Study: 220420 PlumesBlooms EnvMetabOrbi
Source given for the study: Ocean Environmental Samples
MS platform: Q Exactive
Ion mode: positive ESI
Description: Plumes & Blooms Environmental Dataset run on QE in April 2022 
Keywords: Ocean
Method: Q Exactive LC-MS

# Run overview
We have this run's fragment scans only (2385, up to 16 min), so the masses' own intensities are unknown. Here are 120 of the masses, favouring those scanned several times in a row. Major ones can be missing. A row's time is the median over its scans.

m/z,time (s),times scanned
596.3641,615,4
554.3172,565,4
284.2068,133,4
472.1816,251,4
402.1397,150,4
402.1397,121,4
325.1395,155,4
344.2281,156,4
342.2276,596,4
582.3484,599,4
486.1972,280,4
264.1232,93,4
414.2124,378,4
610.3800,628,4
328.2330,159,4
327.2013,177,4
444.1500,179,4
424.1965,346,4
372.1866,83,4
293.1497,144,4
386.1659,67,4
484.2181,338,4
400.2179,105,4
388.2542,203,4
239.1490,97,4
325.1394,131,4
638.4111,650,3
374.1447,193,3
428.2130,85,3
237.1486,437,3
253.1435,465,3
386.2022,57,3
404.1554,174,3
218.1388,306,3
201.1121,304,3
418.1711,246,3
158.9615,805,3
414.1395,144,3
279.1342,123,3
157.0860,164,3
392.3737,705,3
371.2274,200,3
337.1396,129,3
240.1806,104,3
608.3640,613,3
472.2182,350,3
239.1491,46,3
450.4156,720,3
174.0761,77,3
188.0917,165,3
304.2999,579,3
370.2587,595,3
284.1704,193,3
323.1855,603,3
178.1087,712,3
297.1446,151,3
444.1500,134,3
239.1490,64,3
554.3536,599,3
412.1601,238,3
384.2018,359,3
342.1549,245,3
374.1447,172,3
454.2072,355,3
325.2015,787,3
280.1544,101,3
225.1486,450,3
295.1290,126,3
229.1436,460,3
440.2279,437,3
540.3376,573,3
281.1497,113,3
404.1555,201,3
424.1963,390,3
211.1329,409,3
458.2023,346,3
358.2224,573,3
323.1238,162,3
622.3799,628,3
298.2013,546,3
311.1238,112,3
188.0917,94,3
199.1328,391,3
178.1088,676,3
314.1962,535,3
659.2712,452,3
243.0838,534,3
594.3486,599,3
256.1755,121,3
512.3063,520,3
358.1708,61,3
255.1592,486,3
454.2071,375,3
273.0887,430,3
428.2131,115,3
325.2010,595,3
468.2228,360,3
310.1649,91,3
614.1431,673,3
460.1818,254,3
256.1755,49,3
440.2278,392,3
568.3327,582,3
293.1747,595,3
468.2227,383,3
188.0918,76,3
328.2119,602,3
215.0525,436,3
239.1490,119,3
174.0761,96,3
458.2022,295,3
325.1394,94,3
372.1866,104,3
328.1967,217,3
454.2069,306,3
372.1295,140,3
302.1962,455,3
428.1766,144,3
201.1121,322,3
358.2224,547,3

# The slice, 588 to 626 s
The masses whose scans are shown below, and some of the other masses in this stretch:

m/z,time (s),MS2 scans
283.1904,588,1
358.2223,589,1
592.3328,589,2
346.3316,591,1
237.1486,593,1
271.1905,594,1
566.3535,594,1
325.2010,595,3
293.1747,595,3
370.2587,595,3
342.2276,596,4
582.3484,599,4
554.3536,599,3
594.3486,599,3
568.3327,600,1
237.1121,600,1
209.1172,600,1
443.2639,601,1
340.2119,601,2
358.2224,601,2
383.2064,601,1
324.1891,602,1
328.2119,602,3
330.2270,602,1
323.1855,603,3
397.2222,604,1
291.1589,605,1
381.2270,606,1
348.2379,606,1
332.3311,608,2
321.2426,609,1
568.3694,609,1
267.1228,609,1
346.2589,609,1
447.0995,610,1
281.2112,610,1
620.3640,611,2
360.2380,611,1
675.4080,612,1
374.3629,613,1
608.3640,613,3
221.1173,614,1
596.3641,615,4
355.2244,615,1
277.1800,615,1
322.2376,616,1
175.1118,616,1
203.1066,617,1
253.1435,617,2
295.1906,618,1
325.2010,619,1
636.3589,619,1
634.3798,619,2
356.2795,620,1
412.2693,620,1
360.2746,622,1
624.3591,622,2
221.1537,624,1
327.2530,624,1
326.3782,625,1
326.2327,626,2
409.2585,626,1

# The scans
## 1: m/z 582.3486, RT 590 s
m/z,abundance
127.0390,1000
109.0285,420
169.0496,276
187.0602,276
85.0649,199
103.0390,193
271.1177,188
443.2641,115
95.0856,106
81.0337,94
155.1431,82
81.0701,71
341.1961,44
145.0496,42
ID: C27H52NO12+; most likely C27H48O12 as [M+NH4]+. No structure assigned. (p = 0.96).
Assigned peaks: 81.0337 C5H5O+; 81.0701 C6H9+; 85.0649 C5H9O+; 95.0856 C7H11+; 103.0390 C4H7O3+; 109.0285 C6H5O2+; 127.0390 C6H7O3+; 145.0496 C6H9O4+; 155.1431 C10H19O+; 169.0496 C8H9O4+; 187.0602 C8H11O5+; 271.1177 C13H19O6+

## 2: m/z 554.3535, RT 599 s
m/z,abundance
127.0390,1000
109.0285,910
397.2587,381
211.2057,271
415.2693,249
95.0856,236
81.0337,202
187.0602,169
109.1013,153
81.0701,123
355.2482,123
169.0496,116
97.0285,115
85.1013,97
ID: C26H52NO11+; most likely C26H48O11 as [M+NH4]+. No structure assigned. (p = 0.97).
Assigned peaks: 81.0337 C5H5O+; 81.0701 C6H9+; 85.1013 C6H13+; 95.0856 C7H11+; 97.0285 C5H5O2+; 109.0285 C6H5O2+; 109.1013 C8H13+; 127.0390 C6H7O3+; 169.0496 C8H9O4+; 187.0602 C8H11O5+; 211.2057 C14H27O+

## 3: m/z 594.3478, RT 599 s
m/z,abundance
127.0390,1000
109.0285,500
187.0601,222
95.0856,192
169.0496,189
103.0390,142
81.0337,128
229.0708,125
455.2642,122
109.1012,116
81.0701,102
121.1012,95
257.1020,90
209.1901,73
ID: C28H52NO12+; most likely C28H48O12 as [M+NH4]+. No structure assigned. (p = 0.98).
Assigned peaks: 81.0337 C5H5O+; 81.0701 C6H9+; 95.0856 C7H11+; 103.0390 C4H7O3+; 109.0285 C6H5O2+; 109.1012 C8H13+; 121.1012 C9H13+; 127.0390 C6H7O3+; 169.0496 C8H9O4+; 187.0601 C8H11O5+; 209.1901 C14H25O+; 229.0708 C10H13O6+; 257.1020 C12H17O6+

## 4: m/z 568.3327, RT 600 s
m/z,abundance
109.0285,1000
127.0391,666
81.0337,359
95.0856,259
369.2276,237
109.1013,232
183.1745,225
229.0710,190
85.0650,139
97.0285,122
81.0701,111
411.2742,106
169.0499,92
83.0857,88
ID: C26H50NO12+; most likely C26H46O12 as [M+NH4]+. No structure assigned. (p = 0.96). Likely class: Saccharolipids.
Assigned peaks: 81.0337 C5H5O+; 81.0701 C6H9+; 83.0857 C6H11+; 85.0650 C5H9O+; 95.0856 C7H11+; 97.0285 C5H5O2+; 109.0285 C6H5O2+; 109.1013 C8H13+; 127.0391 C6H7O3+; 169.0499 C8H9O4+; 183.1745 C12H23O+; 229.0710 C10H13O6+; 411.2742 C23H39O6+

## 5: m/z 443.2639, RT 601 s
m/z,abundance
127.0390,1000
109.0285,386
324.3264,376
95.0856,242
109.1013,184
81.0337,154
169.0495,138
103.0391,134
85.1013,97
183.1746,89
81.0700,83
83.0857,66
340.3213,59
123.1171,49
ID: Best ion formula, uncertain: C23H39O8+. (p = 0.81).
Assigned peaks: 81.0337 C5H5O+; 81.0700 C6H9+; 83.0857 C6H11+; 85.1013 C6H13+; 95.0856 C7H11+; 103.0391 C4H7O3+; 109.0285 C6H5O2+; 109.1013 C8H13+; 123.1171 C9H15+; 127.0390 C6H7O3+; 169.0495 C8H9O4+; 183.1746 C12H23O+

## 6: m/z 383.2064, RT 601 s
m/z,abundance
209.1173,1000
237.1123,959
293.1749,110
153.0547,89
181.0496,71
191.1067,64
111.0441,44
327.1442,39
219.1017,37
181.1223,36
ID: Best ion formula, uncertain: C20H31O7+. (p = 0.72).
Assigned peaks: 111.0441 C6H7O2+; 153.0547 C8H9O3+; 181.0496 C9H9O4+; 191.1067 C12H15O2+; 209.1173 C12H17O3+; 237.1123 C13H17O4+; 293.1749 C17H25O4+ (C3H6O3 lost)

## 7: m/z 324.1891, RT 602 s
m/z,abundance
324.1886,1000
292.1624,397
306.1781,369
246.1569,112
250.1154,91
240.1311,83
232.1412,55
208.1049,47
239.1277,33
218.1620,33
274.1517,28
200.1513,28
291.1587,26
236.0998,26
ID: Neutral losses: H2O to 306.1781, CH4O to 292.1624.

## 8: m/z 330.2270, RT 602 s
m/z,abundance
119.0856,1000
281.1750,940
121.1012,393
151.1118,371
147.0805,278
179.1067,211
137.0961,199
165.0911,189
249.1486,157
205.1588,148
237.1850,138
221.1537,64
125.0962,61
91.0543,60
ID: C17H32NO5+; most likely C17H28O5 as [M+NH4]+. No structure assigned. (p = 0.82).
Assigned peaks: 91.0543 C7H7+; 119.0856 C9H11+; 121.1012 C9H13+; 125.0962 C8H13O+; 137.0961 C9H13O+; 147.0805 C10H11O+; 151.1118 C10H15O+; 165.0911 C10H13O2+; 179.1067 C11H15O2+; 205.1588 C14H21O+; 221.1537 C14H21O2+; 237.1850 C15H25O2+ (C2H7NO3 lost); 249.1486 C15H21O3+; 281.1750 C16H25O4+

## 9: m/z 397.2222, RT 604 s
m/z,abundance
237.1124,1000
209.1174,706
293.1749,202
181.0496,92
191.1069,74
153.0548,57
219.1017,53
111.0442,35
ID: C21H33O7+; most likely C21H32O7 as [M+H]+. No structure assigned. (p = 0.82).
Assigned peaks: 153.0548 C8H9O3+; 181.0496 C9H9O4+; 191.1069 C12H15O2+; 209.1174 C12H17O3+; 219.1017 C13H15O3+; 237.1124 C13H17O4+; 293.1749 C17H25O4+

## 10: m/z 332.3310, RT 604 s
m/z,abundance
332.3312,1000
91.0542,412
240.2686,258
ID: [M]+ of C23H42N: Benzyl-dimethyl-tetradecylammonium, CCCCCCCCCCCCCC[N+](C)(C)Cc1ccccc1, or an isomer much like it. (p = 0.97). Likely class: Benzene and substituted derivatives.
Assigned peaks: 91.0542 C7H7+; 240.2686 C16H34N+ (C7H8 lost); 332.3312 precursor

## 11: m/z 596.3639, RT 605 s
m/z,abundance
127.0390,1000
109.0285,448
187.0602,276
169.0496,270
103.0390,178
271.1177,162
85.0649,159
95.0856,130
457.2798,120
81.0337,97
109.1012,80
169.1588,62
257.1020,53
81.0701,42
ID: C28H54NO12+; most likely C28H50O12 as [M+NH4]+. No structure assigned. (p = 0.98).
Assigned peaks: 81.0337 C5H5O+; 81.0701 C6H9+; 85.0649 C5H9O+; 95.0856 C7H11+; 103.0390 C4H7O3+; 109.0285 C6H5O2+; 109.1012 C8H13+; 127.0390 C6H7O3+; 169.0496 C8H9O4+; 169.1588 C11H21O+; 187.0602 C8H11O5+; 257.1020 C12H17O6+; 271.1177 C13H19O6+

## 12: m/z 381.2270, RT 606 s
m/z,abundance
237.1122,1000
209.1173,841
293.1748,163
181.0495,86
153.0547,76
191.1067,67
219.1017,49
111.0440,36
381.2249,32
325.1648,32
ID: Best ion formula, uncertain: C21H33O6+. This ion alone may not settle the call. (p = 0.79).
Assigned peaks: 153.0547 C8H9O3+; 181.0495 C9H9O4+; 191.1067 C12H15O2+; 209.1173 C12H17O3+; 219.1017 C13H15O3+; 237.1122 C13H17O4+; 293.1748 C17H25O4+ (C4H8O2 lost); 381.2249 precursor

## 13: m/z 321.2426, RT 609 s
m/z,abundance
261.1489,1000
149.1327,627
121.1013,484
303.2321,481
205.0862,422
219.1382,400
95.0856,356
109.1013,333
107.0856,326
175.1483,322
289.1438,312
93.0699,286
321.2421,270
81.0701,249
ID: C20H33O3+; most likely C20H32O3 as [M+H]+. No structure assigned. (p = 0.80). Likely class: Prenol lipids.
Assigned peaks: 81.0701 C6H9+; 93.0699 C7H9+; 95.0856 C7H11+; 107.0856 C8H11+; 109.1013 C8H13+; 121.1013 C9H13+; 149.1327 C11H17+; 175.1483 C13H19+; 219.1382 C14H19O2+; 303.2321 C20H31O2+ (H2O lost); 321.2421 precursor

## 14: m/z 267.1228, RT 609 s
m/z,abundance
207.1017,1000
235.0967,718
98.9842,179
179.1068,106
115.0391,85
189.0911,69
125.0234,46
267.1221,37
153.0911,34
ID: C14H19O5+; most likely C14H18O5 as [M+H]+. No structure assigned. (p = 0.87).
Assigned peaks: 115.0391 C5H7O3+; 125.0234 C6H5O3+; 179.1068 C11H15O2+ (C3H4O3 lost); 189.0911 C12H13O2+ (C2H6O3 lost); 207.1017 C12H15O3+ (C2H4O2 lost); 235.0967 C13H15O4+ (CH4O lost); 267.1221 precursor

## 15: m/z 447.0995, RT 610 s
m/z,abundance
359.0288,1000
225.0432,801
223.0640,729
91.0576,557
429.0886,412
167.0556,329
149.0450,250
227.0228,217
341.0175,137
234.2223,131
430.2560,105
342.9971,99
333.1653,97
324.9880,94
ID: Likely siloxane background ion. (p = 0.95)

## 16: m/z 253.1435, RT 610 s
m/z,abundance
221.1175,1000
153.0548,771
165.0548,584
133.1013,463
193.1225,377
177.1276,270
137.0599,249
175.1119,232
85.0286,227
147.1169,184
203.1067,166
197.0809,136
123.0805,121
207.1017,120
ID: C14H21O4+; most likely C14H20O4 as [M+H]+. No structure assigned. (p = 0.88).
Assigned peaks: 85.0286 C4H5O2+; 123.0805 C8H11O+; 133.1013 C10H13+; 137.0599 C8H9O2+; 147.1169 C11H15+; 153.0548 C8H9O3+; 165.0548 C9H9O3+ (C5H12O lost); 175.1119 C12H15O+ (C2H6O3 lost); 177.1276 C12H17O+ (C2H4O3 lost); 193.1225 C12H17O2+ (C2H4O2 lost); 197.0809 C10H13O4+ (C4H8 lost); 203.1067 C13H15O2+; 207.1017 C12H15O3+ (C2H6O lost); 221.1175 C13H17O3+ (CH4O lost)

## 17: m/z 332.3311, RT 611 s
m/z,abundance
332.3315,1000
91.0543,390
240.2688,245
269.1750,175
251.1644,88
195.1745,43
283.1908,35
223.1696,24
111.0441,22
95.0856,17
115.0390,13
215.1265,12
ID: Likely Benzyl-dimethyl-tetradecylammonium, CCCCCCCCCCCCCC[N+](C)(C)Cc1ccccc1 or a close isomer (C23H42N, [M]+). (p = 0.87).
Assigned peaks: 91.0543 C7H7+; 95.0856 C7H11+; 240.2688 C16H34N+ (C7H8 lost); 332.3315 precursor
Possible structures for C23H42N [M]+ (probability): Benzyl-dimethyl-tetradecylammonium, CCCCCCCCCCCCCC[N+](C)(C)Cc1ccccc1: 18%; none of these: 82%

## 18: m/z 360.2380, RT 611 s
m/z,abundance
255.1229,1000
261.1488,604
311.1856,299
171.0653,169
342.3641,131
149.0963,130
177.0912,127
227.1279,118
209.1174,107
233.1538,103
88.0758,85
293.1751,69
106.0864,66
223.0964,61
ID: Ion formula C18H34NO6+; adduct and structure open. This ion alone may not settle the call. (p = 0.93).
Assigned peaks: 88.0758 C4H10NO+; 106.0864 C4H12NO2+; 149.0963 C10H13O+; 171.0653 C8H11O4+; 177.0912 C11H13O2+; 227.1279 C12H19O4+; 233.1538 C15H21O2+; 261.1488 C16H21O3+; 293.1751 C17H25O4+; 311.1856 C17H27O5+

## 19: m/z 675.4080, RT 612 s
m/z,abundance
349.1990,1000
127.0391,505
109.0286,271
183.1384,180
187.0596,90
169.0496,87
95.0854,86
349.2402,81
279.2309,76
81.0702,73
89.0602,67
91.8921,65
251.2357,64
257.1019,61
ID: Best ion formula, uncertain: C33H59N2O12+. This ion alone may not settle the call.

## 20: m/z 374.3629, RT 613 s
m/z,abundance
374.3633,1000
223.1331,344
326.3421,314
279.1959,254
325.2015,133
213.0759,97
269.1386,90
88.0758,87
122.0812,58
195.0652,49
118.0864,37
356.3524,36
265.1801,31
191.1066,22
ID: Best ion formula, uncertain: C22H48NO3+. This ion alone may not settle the call.

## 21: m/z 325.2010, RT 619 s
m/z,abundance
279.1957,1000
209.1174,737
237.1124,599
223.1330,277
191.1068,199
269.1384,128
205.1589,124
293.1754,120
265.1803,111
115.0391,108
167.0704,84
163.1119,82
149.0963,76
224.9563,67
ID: Ion formula C18H29O5+; adduct and structure open. (p = 0.97).
Assigned peaks: 115.0391 C5H7O3+; 149.0963 C10H13O+; 163.1119 C11H15O+; 167.0704 C9H11O3+; 191.1068 C12H15O2+; 205.1589 C14H21O+; 209.1174 C12H17O3+; 223.1330 C13H19O3+; 237.1124 C13H17O4+ (C5H12O lost); 265.1803 C16H25O3+ (C2H4O2 lost); 269.1384 C14H21O5+ (C4H8 lost); 279.1957 C17H27O3+ (CH2O2 lost); 293.1754 C17H25O4+ (CH4O lost)

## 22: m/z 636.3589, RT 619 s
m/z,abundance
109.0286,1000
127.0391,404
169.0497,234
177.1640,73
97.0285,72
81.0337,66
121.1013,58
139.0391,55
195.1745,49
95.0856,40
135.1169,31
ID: C30H54NO13+; most likely C30H50O13 as [M+NH4]+. No structure assigned. (p = 0.86).
Assigned peaks: 81.0337 C5H5O+; 95.0856 C7H11+; 97.0285 C5H5O2+; 109.0286 C6H5O2+; 121.1013 C9H13+; 127.0391 C6H7O3+; 139.0391 C7H7O3+; 169.0497 C8H9O4+; 177.1640 C13H21+; 195.1745 C13H23O+

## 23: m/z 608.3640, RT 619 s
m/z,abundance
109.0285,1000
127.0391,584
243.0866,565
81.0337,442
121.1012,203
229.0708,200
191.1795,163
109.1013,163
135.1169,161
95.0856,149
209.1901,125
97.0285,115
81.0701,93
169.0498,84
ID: C29H54NO12+; most likely C29H50O12 as [M+NH4]+. No structure assigned. (p = 0.97).
Assigned peaks: 81.0337 C5H5O+; 81.0701 C6H9+; 95.0856 C7H11+; 97.0285 C5H5O2+; 109.0285 C6H5O2+; 109.1013 C8H13+; 121.1012 C9H13+; 127.0391 C6H7O3+; 135.1169 C10H15+; 169.0498 C8H9O4+; 191.1795 C14H23+; 209.1901 C14H25O+; 229.0708 C10H13O6+; 243.0866 C11H15O6+

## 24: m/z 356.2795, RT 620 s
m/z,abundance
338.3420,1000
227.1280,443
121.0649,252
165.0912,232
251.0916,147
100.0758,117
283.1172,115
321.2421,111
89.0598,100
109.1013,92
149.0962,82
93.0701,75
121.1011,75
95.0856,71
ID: C20H38NO4+; most likely C20H34O4 as [M+NH4]+. No structure assigned.

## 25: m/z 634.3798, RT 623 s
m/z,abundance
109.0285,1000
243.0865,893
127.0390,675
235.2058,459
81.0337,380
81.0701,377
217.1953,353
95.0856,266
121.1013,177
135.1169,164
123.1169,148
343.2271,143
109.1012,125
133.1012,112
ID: C31H56NO12+; most likely C31H52O12 as [M+NH4]+. No structure assigned. (p = 0.86).
Assigned peaks: 81.0337 C5H5O+; 81.0701 C6H9+; 95.0856 C7H11+; 109.0285 C6H5O2+; 109.1012 C8H13+; 121.1013 C9H13+; 123.1169 C9H15+; 127.0390 C6H7O3+; 133.1012 C10H13+; 135.1169 C10H15+; 217.1953 C16H25+; 235.2058 C16H27O+; 243.0865 C11H15O6+; 343.2271 C22H31O3+

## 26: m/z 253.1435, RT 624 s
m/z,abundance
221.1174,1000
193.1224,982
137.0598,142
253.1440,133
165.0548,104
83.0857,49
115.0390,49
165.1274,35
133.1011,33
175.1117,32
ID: C14H21O4+; most likely C14H20O4 as [M+H]+. No structure assigned. (p = 0.98).
Assigned peaks: 83.0857 C6H11+; 115.0390 C5H7O3+; 137.0598 C8H9O2+; 165.0548 C9H9O3+ (C5H12O lost); 193.1224 C12H17O2+ (C2H4O2 lost); 221.1174 C13H17O3+ (CH4O lost); 253.1440 precursor
Possible structures for C14H20O4 [M+H]+ (probability): COC(=O)CCC(=O)C1=C(C)C(=O)CCC1(C)C (in silico): 9%; COC(=O)C1(C)CC2C(=O)CC1(C)C(=O)C2(C)C: 7%; none of these: 84%

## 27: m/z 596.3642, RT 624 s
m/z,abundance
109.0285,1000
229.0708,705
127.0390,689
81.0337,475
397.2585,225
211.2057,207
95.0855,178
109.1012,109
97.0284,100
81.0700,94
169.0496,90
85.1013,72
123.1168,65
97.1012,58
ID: C28H54NO12+; most likely C28H50O12 as [M+NH4]+. No structure assigned. (p = 0.99).
Assigned peaks: 81.0337 C5H5O+; 81.0700 C6H9+; 85.1013 C6H13+; 95.0855 C7H11+; 97.0284 C5H5O2+; 97.1012 C7H13+; 109.0285 C6H5O2+; 109.1012 C8H13+; 123.1168 C9H15+; 127.0390 C6H7O3+; 169.0496 C8H9O4+; 211.2057 C14H27O+; 229.0708 C10H13O6+
Possible structures for C28H50O12 [M+NH4]+ (probability): Ustilipid F3, CCCCCCCCCCCCCC(=O)OC1C(OC(C)=O)C(CO)OC(OCC(O)C(O)CO)C1OC(C)=O: 7%; CCCCCCCCCCCCCC(=O)OC1C(O)C(COC(C)=O)OC(OCC(O)C(O)CO)C1OC(C)=O (in silico): 3%; none of these: 90%

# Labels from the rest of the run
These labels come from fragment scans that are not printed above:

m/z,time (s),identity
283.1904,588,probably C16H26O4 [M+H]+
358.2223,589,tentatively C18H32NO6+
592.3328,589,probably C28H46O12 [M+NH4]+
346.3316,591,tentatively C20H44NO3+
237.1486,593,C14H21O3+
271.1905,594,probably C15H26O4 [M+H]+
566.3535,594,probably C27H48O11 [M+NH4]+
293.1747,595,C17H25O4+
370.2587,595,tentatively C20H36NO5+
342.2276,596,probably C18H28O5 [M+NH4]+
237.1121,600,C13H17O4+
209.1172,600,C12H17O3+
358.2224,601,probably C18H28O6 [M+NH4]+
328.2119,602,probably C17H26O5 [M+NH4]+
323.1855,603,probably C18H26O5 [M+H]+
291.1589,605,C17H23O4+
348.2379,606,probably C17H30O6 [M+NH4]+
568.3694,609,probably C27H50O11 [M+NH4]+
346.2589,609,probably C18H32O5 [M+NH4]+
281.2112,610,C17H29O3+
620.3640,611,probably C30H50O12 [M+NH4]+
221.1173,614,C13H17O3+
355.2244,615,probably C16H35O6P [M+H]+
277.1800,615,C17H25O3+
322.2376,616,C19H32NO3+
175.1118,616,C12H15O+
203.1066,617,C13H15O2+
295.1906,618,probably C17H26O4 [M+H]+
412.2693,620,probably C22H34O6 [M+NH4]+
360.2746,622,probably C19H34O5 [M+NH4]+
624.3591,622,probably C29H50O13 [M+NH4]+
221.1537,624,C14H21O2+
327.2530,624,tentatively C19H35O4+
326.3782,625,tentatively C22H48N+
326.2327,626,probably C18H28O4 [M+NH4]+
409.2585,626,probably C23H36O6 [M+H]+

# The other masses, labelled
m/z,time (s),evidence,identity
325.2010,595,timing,probably [M+H]+ of the molecule that gives 342.2276 (C18H28O5)
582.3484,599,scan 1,probably C27H48O12 [M+NH4]+
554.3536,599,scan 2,probably C26H48O11 [M+NH4]+
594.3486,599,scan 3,probably C28H48O12 [M+NH4]+
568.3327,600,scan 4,probably C26H46O12 [M+NH4]+
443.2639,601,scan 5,tentatively C23H39O8+
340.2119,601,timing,probably [M+NH4]+ of the molecule that gives 323.1855 (C18H26O5)
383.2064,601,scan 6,tentatively C20H31O7+
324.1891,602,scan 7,no label
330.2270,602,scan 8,probably C17H28O5 [M+NH4]+
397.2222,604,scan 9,probably C21H32O7 [M+H]+
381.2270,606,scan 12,tentatively C21H33O6+
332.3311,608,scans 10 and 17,"Benzyl-dimethyl-tetradecylammonium or an isomer, C23H42N [M]+, usually a lab contaminant"
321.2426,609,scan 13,probably C20H32O3 [M+H]+
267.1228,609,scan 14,probably C14H18O5 [M+H]+
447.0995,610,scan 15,probably a siloxane background ion
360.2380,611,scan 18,probably C18H34NO6+
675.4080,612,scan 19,tentatively C33H59N2O12+
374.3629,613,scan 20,tentatively C22H48NO3+
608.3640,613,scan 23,probably C29H50O12 [M+NH4]+
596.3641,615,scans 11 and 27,probably C28H50O12 [M+NH4]+
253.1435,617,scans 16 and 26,probably C14H20O4 [M+H]+
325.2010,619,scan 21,C18H29O5+
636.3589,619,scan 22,probably C30H50O13 [M+NH4]+
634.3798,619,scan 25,probably C31H52O12 [M+NH4]+
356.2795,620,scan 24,probably C20H34O4 [M+NH4]+

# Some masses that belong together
- At 596 s, 2 masses probably come from one molecule, C18H28O5: 342.2276 [M+NH4]+ and 325.2010 [M+H]+.
- At 603 s, 2 masses probably come from one molecule, C18H26O5: 323.1855 [M+H]+ and 340.2119 [M+NH4]+.